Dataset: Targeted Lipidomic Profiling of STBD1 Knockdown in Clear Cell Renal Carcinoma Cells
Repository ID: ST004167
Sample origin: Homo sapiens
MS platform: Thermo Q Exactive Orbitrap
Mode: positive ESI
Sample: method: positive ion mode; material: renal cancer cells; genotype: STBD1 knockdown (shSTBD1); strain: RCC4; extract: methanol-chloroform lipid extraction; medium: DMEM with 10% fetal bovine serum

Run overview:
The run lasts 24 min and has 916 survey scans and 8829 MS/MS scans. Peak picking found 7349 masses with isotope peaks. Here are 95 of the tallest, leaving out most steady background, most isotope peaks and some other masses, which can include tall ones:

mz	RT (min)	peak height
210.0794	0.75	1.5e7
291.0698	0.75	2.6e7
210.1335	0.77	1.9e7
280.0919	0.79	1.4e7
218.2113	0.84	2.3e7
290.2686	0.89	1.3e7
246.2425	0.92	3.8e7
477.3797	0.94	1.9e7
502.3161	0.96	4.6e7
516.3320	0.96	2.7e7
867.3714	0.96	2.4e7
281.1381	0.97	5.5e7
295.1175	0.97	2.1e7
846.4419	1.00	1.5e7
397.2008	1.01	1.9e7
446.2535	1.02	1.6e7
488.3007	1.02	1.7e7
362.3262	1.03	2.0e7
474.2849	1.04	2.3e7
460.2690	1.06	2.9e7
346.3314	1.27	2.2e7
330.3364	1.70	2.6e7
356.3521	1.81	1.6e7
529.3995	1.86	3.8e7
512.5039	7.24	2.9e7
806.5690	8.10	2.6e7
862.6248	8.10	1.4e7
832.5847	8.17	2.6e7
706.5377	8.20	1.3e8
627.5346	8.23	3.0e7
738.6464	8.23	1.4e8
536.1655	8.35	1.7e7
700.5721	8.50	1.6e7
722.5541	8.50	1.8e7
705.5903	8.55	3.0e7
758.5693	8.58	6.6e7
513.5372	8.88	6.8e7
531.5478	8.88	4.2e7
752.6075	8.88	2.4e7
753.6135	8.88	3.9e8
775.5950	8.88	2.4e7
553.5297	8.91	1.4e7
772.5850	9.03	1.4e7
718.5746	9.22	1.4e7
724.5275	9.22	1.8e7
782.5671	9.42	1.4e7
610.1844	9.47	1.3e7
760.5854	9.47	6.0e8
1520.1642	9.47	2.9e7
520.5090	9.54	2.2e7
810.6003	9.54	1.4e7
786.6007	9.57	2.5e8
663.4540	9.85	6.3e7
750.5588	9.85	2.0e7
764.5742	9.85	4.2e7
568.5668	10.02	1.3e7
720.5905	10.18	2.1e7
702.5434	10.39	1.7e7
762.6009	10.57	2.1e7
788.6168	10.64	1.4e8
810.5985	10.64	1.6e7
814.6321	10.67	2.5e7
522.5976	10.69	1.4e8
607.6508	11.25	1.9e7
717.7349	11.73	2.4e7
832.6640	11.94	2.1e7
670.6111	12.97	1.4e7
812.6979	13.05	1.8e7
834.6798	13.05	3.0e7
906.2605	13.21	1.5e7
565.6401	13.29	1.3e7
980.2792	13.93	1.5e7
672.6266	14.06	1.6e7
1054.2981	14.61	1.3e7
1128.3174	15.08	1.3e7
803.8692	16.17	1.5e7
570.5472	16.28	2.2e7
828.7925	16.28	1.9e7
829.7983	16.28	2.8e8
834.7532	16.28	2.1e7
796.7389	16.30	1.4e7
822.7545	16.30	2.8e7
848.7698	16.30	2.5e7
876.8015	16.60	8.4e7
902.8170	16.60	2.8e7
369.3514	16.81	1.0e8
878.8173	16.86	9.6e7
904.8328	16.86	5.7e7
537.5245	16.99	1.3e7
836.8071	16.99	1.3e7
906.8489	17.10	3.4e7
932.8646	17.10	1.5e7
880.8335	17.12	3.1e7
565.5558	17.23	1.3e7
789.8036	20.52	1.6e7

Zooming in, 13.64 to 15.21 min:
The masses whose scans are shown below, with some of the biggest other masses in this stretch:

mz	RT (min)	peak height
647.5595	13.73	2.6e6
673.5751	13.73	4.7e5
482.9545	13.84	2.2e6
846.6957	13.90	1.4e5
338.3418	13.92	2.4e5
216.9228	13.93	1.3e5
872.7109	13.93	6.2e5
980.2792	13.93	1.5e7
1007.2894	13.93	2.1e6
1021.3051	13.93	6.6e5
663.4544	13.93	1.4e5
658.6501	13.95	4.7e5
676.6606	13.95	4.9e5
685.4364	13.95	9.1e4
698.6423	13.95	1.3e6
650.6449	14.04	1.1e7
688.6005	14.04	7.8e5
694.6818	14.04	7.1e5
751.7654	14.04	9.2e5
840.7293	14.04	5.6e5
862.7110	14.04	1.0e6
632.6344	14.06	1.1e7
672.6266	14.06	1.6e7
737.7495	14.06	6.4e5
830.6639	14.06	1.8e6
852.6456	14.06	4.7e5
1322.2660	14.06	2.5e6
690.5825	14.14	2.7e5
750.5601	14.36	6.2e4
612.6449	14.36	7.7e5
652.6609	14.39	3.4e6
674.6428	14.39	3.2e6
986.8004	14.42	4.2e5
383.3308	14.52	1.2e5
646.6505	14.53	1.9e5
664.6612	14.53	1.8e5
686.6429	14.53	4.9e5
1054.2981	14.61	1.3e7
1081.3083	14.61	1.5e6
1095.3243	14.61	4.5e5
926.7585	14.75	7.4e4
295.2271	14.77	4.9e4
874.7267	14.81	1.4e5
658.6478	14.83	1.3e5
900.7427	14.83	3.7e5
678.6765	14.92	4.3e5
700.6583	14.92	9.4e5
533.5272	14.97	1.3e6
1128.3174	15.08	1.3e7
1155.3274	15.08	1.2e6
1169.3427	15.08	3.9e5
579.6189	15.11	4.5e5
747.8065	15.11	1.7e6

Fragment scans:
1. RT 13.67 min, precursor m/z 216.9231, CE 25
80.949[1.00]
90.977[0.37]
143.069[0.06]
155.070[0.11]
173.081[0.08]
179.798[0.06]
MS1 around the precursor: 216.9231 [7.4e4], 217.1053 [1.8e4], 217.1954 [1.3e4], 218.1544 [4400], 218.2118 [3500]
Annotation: Likely salt cluster ion: C2H2O4ClNa4+. Estimated probability 0.97.

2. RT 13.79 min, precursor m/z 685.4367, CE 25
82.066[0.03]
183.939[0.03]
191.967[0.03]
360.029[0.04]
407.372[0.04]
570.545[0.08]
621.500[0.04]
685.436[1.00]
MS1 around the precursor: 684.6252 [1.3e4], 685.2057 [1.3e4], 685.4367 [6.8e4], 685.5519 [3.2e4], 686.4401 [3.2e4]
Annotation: Ion formula C42H63NaO4P+; adduct and structure open. This ion alone may not settle the call.

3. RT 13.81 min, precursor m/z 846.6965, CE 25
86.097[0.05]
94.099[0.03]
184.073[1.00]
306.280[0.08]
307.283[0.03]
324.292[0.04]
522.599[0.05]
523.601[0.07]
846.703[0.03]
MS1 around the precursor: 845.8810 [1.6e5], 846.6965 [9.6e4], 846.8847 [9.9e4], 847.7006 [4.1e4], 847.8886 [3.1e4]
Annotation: Lipid PC 40:0 (C48H96NO8P, [M+H]+); chains and positions are not fixed. Estimated probability 0.92.
Peaks:
- 86.097 C5H12N+
- 184.073 C5H15NO4P+
- 306.280 C20H36NO+
- 522.599 C36H76N+
- 846.703 C48H97NO8P+ (precursor)

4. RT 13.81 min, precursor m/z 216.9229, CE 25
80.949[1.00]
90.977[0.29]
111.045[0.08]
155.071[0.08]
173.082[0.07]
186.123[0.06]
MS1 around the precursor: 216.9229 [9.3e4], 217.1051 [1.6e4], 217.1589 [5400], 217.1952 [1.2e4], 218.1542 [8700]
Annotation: Likely salt cluster ion: C2H2O4ClNa4+. Estimated probability 0.97.

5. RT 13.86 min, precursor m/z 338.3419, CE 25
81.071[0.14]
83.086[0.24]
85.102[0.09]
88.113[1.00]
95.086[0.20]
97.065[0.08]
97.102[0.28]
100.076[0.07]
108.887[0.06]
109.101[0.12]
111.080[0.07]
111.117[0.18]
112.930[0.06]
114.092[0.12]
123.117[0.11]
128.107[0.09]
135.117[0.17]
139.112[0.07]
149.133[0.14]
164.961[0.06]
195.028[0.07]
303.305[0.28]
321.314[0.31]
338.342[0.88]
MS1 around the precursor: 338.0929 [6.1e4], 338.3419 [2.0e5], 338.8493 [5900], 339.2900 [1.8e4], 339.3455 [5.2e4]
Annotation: Lipid FA 22:1 amide (C22H43NO, [M+H]+); chains and positions are not fixed. A better scan would help confirm this. Estimated probability 0.91.
Peaks:
- 81.071 C6H9+
- 83.086 C6H11+
- 85.102 C6H13+
- 88.113 C5H14N+
- 95.086 C7H11+
- 97.065 C6H9O+
- 97.102 C7H13+
- 100.076 C5H10NO+
- 109.101 C8H13+
- 111.080 C7H11O+
- 111.117 C8H15+
- 114.092 C6H12NO+
- 123.117 C9H15+
- 128.107 C7H14NO+
- 135.117 C10H15+
- 139.112 C9H15O+ (loss of C13H29N)
- 149.133 C11H17+
- 303.305 C22H39+ (loss of H2O + NH3)
- 338.342 C22H44NO+ (precursor)

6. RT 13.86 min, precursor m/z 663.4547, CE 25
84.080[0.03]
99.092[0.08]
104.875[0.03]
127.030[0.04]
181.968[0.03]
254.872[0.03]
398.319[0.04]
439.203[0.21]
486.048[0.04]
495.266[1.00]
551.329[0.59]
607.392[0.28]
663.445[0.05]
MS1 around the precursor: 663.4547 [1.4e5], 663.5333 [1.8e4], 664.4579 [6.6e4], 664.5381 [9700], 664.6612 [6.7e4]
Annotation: Likely Tris(2,4-di-tert-butylphenyl)phosphate, CC(C)(C)c1ccc(OP(=O)(Oc2ccc(C(C)(C)C)cc2C(C)(C)C)Oc2ccc(C(C)(C)C)cc2C(C)(C)C)c(C(C)(C)C)c1 (C42H63O4P, [M+H]+).

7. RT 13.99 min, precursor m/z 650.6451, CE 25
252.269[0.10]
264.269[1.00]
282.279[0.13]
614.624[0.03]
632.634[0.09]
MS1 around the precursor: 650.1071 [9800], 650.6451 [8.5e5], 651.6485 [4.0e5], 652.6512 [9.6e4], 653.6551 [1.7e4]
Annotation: Cer 18:1;O2/24:0, C42H83NO3, [M+H]+; ceramide by its class-specific fragments.

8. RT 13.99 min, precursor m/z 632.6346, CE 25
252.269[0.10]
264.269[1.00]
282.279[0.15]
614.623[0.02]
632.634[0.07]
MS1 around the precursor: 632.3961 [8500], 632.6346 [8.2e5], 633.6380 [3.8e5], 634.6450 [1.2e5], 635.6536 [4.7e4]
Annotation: Appears at about the same time as scan 7, and the two masses fit one molecule, C42H83NO3, as [M+H]+ there and [M+H-H2O]+ here. The fragments point to ceramide: Cer 18:1;O2/24:0, C42H83NO3, [M+H-H2O]+.

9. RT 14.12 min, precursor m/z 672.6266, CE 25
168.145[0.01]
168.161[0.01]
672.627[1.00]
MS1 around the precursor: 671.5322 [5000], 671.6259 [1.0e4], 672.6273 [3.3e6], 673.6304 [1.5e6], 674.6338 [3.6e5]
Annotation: Elutes with scan 7, and together they fit one molecule, C42H83NO3, as [M+H]+ there and [M+Na]+ here. The ion is then C42H83NNaO3+.

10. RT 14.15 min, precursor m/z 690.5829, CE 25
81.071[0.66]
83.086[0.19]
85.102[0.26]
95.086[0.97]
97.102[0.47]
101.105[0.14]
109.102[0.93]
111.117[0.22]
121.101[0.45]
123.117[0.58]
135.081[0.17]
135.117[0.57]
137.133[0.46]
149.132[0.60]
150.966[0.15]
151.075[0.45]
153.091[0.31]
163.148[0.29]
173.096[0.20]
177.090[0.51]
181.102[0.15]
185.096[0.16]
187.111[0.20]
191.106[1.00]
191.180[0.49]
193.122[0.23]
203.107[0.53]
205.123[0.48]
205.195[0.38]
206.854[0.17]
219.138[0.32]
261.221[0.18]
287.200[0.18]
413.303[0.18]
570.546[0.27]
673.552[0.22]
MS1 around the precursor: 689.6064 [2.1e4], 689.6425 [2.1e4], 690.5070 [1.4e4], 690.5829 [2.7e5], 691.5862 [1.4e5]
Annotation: By mass alone: 135.117 C10H15+, 135.081 C9H11O+, 123.117 C9H15+, 121.101 C9H13+, 111.117 C8H15+, 109.102 C8H13+, 97.102 C7H13+, 95.086 C7H11+, 85.102 C6H13+, 83.086 C6H11+, 81.071 C6H9+. No formula scored well. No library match.

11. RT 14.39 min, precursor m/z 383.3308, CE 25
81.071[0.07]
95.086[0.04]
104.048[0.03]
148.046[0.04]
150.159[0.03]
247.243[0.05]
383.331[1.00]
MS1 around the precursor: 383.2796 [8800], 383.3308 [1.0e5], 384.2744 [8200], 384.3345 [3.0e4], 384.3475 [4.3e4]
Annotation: Ion formula C27H43O+; adduct and structure open. Estimated probability 0.92.
Peaks:
- 81.071 C6H9+
- 95.086 C7H11+
- 247.243 C18H31+ (loss of C9H12O)
- 383.331 C27H43O+ (precursor)

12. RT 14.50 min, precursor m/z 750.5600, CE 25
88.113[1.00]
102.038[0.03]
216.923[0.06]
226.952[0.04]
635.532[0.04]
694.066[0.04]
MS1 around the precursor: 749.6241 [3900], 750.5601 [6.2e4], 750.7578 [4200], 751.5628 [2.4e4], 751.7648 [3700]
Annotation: By mass alone: 88.113 C5H14N+. Candidate ion formulas, none certain: C46H76N3O3S+ 0.18. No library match.

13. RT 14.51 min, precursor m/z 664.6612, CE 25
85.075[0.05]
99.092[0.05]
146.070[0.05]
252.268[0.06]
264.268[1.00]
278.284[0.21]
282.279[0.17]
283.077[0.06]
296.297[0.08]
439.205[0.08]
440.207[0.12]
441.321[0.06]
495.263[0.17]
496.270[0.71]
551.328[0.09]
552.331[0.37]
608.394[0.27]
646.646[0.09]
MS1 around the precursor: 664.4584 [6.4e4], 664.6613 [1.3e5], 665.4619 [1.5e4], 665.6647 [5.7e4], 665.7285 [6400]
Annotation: Best ion formula, uncertain: C43H86NO3+. This ion alone may not settle the call. Much of the strong signal is not assigned to this ion.

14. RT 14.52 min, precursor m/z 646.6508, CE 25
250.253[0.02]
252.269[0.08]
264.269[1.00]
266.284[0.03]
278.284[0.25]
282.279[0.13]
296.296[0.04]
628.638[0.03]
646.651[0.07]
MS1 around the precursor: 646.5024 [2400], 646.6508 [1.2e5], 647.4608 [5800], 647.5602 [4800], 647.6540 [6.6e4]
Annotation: Appears at about the same time as scan 13, and together they fit one molecule, C43H85NO3, as [M+H]+ there and [M+H-H2O]+ here. Cer 18:1;O2/25:0, C43H85NO3, [M+H-H2O]+; ceramide by its class-specific fragments.

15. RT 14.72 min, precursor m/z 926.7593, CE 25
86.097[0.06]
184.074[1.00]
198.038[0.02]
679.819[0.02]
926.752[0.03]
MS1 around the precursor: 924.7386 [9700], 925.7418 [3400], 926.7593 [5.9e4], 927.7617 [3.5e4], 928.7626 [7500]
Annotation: Level 3: PC 46:2 | C54H104NO8P | [M+H]+. Sum composition; the individual chains are not resolved.
Peaks:
- 86.097 C5H12N+
- 184.074 C5H15NO4P+
- 926.752 C54H105NO8P+ (precursor)

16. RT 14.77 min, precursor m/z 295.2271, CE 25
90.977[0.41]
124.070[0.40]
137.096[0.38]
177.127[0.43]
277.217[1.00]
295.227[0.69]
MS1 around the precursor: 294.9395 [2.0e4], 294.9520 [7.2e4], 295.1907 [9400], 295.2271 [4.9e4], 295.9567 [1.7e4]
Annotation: Likely formula C18H30O3 ([M+H]+, ion C18H31O3+). The spectrum may be mixed.

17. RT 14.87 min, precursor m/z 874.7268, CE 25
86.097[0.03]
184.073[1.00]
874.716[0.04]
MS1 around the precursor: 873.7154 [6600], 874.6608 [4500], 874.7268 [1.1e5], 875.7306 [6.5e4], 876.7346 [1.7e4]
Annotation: Likely formula C50H100NO8P ([M+H]+, ion C50H101NO8P+). Estimated probability 1.00. Likely class: Glycerophospholipids.
Peaks:
- 184.073 C5H15NO4P+

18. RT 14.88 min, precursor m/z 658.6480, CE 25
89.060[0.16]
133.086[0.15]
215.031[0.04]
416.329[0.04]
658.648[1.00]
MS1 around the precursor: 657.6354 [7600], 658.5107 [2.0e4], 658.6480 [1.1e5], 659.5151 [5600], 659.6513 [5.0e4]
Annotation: Likely formula C42H85NO2 ([M+Na]+, ion C42H85NNaO2+). This ion alone may not settle the call. Estimated probability 0.93.

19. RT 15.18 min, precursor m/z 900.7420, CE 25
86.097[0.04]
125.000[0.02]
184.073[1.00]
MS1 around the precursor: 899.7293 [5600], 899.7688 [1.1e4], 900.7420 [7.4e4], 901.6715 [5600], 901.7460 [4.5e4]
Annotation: Level 3: PC 44:1 | C52H102NO8P | [M+H]+.
Peaks:
- 184.073 C5H15NO4P+

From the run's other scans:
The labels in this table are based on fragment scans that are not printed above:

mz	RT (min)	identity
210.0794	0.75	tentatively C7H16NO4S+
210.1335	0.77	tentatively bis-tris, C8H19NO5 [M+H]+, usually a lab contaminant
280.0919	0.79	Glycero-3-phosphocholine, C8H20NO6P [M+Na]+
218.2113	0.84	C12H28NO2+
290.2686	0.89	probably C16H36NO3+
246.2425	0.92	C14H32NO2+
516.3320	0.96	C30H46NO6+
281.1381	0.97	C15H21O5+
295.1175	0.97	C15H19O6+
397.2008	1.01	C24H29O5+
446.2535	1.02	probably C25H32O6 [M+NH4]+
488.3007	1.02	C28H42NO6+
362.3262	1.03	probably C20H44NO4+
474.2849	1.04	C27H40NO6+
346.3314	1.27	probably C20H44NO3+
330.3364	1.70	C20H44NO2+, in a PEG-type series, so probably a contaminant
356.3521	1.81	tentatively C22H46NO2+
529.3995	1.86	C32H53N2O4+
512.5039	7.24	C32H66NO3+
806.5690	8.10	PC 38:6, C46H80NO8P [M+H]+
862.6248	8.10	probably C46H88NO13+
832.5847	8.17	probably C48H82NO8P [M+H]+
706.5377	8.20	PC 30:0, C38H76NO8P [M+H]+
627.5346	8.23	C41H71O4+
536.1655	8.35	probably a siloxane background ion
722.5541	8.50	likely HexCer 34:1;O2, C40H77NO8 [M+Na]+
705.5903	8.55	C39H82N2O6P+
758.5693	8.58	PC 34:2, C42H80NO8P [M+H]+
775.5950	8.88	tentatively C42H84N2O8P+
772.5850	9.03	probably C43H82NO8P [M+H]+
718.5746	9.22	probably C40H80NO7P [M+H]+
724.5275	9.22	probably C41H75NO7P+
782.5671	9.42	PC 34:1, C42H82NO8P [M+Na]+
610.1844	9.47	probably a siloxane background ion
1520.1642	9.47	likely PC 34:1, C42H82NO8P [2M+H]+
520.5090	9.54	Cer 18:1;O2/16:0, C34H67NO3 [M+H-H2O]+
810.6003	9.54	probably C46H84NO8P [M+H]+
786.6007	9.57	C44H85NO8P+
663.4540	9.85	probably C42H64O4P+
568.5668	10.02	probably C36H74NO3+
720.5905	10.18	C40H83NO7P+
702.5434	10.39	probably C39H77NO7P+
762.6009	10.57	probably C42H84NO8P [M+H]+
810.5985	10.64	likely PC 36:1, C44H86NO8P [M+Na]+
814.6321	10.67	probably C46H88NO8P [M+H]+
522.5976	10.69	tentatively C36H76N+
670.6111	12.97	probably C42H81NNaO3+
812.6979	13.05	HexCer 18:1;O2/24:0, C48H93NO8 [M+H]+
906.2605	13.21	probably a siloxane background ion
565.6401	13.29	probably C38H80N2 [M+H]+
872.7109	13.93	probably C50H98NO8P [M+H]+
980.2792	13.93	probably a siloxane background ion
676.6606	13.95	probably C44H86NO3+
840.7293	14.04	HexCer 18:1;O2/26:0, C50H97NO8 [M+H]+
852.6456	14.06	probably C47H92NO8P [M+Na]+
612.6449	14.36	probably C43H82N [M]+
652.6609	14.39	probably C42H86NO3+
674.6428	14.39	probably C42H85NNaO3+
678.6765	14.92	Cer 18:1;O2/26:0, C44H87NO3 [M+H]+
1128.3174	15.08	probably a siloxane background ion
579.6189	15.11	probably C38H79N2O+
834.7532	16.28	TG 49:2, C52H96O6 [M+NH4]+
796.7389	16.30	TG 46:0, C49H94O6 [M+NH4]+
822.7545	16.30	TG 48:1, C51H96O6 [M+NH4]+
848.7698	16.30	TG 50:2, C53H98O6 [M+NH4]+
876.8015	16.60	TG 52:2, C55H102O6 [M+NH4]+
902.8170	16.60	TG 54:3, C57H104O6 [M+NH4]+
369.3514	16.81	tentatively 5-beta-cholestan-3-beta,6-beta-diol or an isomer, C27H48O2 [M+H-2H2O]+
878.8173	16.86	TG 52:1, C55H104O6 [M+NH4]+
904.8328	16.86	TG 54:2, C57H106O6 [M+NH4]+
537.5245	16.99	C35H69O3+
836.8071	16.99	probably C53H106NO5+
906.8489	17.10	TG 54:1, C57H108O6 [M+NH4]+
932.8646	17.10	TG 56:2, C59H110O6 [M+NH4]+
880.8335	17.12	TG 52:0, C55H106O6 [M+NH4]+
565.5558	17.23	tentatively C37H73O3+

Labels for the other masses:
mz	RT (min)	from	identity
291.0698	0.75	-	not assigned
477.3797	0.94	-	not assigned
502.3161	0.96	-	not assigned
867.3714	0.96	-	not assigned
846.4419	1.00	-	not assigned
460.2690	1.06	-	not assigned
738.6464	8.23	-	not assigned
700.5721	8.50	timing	probably [M+H]+ of the molecule that gives 722.5541 (likely HexCer 34:1;O2)
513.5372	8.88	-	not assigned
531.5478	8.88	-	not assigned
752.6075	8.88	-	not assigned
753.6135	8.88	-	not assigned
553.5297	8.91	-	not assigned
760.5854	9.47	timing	probably [M+H]+ of the molecule that gives 782.5671 (PC 34:1)
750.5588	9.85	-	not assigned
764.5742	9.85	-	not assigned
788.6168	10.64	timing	probably [M+H]+ of the molecule that gives 810.5985 (likely PC 36:1)
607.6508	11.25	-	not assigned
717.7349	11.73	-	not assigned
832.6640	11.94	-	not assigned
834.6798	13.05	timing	probably [M+Na]+ of the molecule that gives 812.6979 (HexCer 18:1;O2/24:0)
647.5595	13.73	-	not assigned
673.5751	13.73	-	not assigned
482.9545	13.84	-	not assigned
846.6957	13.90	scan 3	PC 40:0, C48H96NO8P [M+H]+
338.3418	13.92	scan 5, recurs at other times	likely FA 22:1 amide, C22H43NO [M+H]+, usually a lab contaminant (perhaps background, or a peak's tail)
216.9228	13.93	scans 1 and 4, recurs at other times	probably a salt cluster ion (perhaps background, or a peak's tail)
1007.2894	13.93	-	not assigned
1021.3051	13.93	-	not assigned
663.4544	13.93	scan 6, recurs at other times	likely Tris(2,4-di-tert-butylphenyl)phosphate, C42H63O4P [M+H]+, usually a lab contaminant (perhaps background, or a peak's tail)
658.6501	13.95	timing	probably [M+H-H2O]+ of the molecule that gives 676.6606 (C44H85NO3)
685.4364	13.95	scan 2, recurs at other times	probably C42H63NaO4P+ (perhaps background, or a peak's tail)
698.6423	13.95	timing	probably [M+Na]+ of the molecule that gives 676.6606 (C44H85NO3)
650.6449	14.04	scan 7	Cer 18:1;O2/24:0, C42H83NO3 [M+H]+
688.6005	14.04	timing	probably [M+K]+ of the molecule that gives 650.6449 (Cer 18:1;O2/24:0)
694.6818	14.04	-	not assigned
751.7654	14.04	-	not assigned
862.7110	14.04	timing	probably [M+Na]+ of the molecule that gives 840.7293 (HexCer 18:1;O2/26:0)
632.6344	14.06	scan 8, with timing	probably [M+H-H2O]+ of the molecule that gives 650.6449 (Cer 18:1;O2/24:0)
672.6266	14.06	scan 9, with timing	probably [M+Na]+ of the molecule that gives 650.6449 (Cer 18:1;O2/24:0)
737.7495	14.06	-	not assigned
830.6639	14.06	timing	probably [M+H]+ of the molecule that gives 852.6456 (C47H92NO8P)
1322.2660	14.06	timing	probably [2M+Na]+ of the molecule that gives 650.6449 (Cer 18:1;O2/24:0)
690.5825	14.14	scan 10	not assigned
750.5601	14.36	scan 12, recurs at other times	not assigned (perhaps background, or a peak's tail)
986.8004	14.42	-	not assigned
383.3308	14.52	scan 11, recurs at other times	C27H43O+ (perhaps background, or a peak's tail)
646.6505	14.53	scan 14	Cer 18:1;O2/25:0, C43H85NO3 [M+H-H2O]+
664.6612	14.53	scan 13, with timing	probably [M+H]+ of the molecule that gives 646.6505 (Cer 18:1;O2/25:0)
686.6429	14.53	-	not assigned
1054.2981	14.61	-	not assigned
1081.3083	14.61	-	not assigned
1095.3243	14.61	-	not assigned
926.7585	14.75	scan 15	PC 46:2, C54H104NO8P [M+H]+
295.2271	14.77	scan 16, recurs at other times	probably C18H30O3 [M+H]+ (the spectrum may be mixed) (perhaps background, or a peak's tail)
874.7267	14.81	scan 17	probably C50H100NO8P [M+H]+
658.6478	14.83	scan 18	probably C42H85NO2 [M+Na]+
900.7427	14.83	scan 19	PC 44:1, C52H102NO8P [M+H]+
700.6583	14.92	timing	probably [M+Na]+ of the molecule that gives 678.6765 (Cer 18:1;O2/26:0)
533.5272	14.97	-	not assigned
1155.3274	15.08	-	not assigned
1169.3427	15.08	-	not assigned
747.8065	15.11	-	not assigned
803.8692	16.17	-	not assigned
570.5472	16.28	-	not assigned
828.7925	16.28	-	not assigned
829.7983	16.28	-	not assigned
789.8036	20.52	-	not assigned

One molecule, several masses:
- At 8.50 min, 2 masses probably come from one molecule, likely HexCer 34:1;O2 (C40H77NO8): 722.5541 [M+Na]+ and 700.5721 [M+H]+.
- At 9.42 min, 2 masses probably come from one molecule, PC 34:1 (C42H82NO8P): 782.5671 [M+Na]+ and 760.5854 [M+H]+.
- At 10.64 min, 2 masses probably come from one molecule, likely PC 36:1 (C44H86NO8P): 810.5985 [M+Na]+ and 788.6168 [M+H]+.
- At 13.05 min, 2 masses probably come from one molecule, HexCer 18:1;O2/24:0 (C48H93NO8): 812.6979 [M+H]+ and 834.6798 [M+Na]+.
- At 13.95 min, 3 masses probably come from one molecule, C44H85NO3: 676.6606 [M+H]+, 698.6423 [M+Na]+ and 658.6501 [M+H-H2O]+.
- At 14.04 min, 5 masses probably come from one molecule, Cer 18:1;O2/24:0 (C42H83NO3): 650.6449 [M+H]+, 672.6266 [M+Na]+, 688.6005 [M+K]+, 632.6344 [M+H-H2O]+ and 1322.2660 [2M+Na]+.
- At 14.04 min, 2 masses probably come from one molecule, HexCer 18:1;O2/26:0 (C50H97NO8): 840.7293 [M+H]+ and 862.7110 [M+Na]+.
- At 14.06 min, 2 masses probably come from one molecule, C47H92NO8P: 852.6456 [M+Na]+ and 830.6639 [M+H]+.
- At 14.53 min, 2 masses probably come from one molecule, Cer 18:1;O2/25:0 (C43H85NO3): 646.6505 [M+H-H2O]+ and 664.6612 [M+H]+.
- At 14.92 min, 2 masses probably come from one molecule, Cer 18:1;O2/26:0 (C44H87NO3): 678.6765 [M+H]+ and 700.6583 [M+Na]+.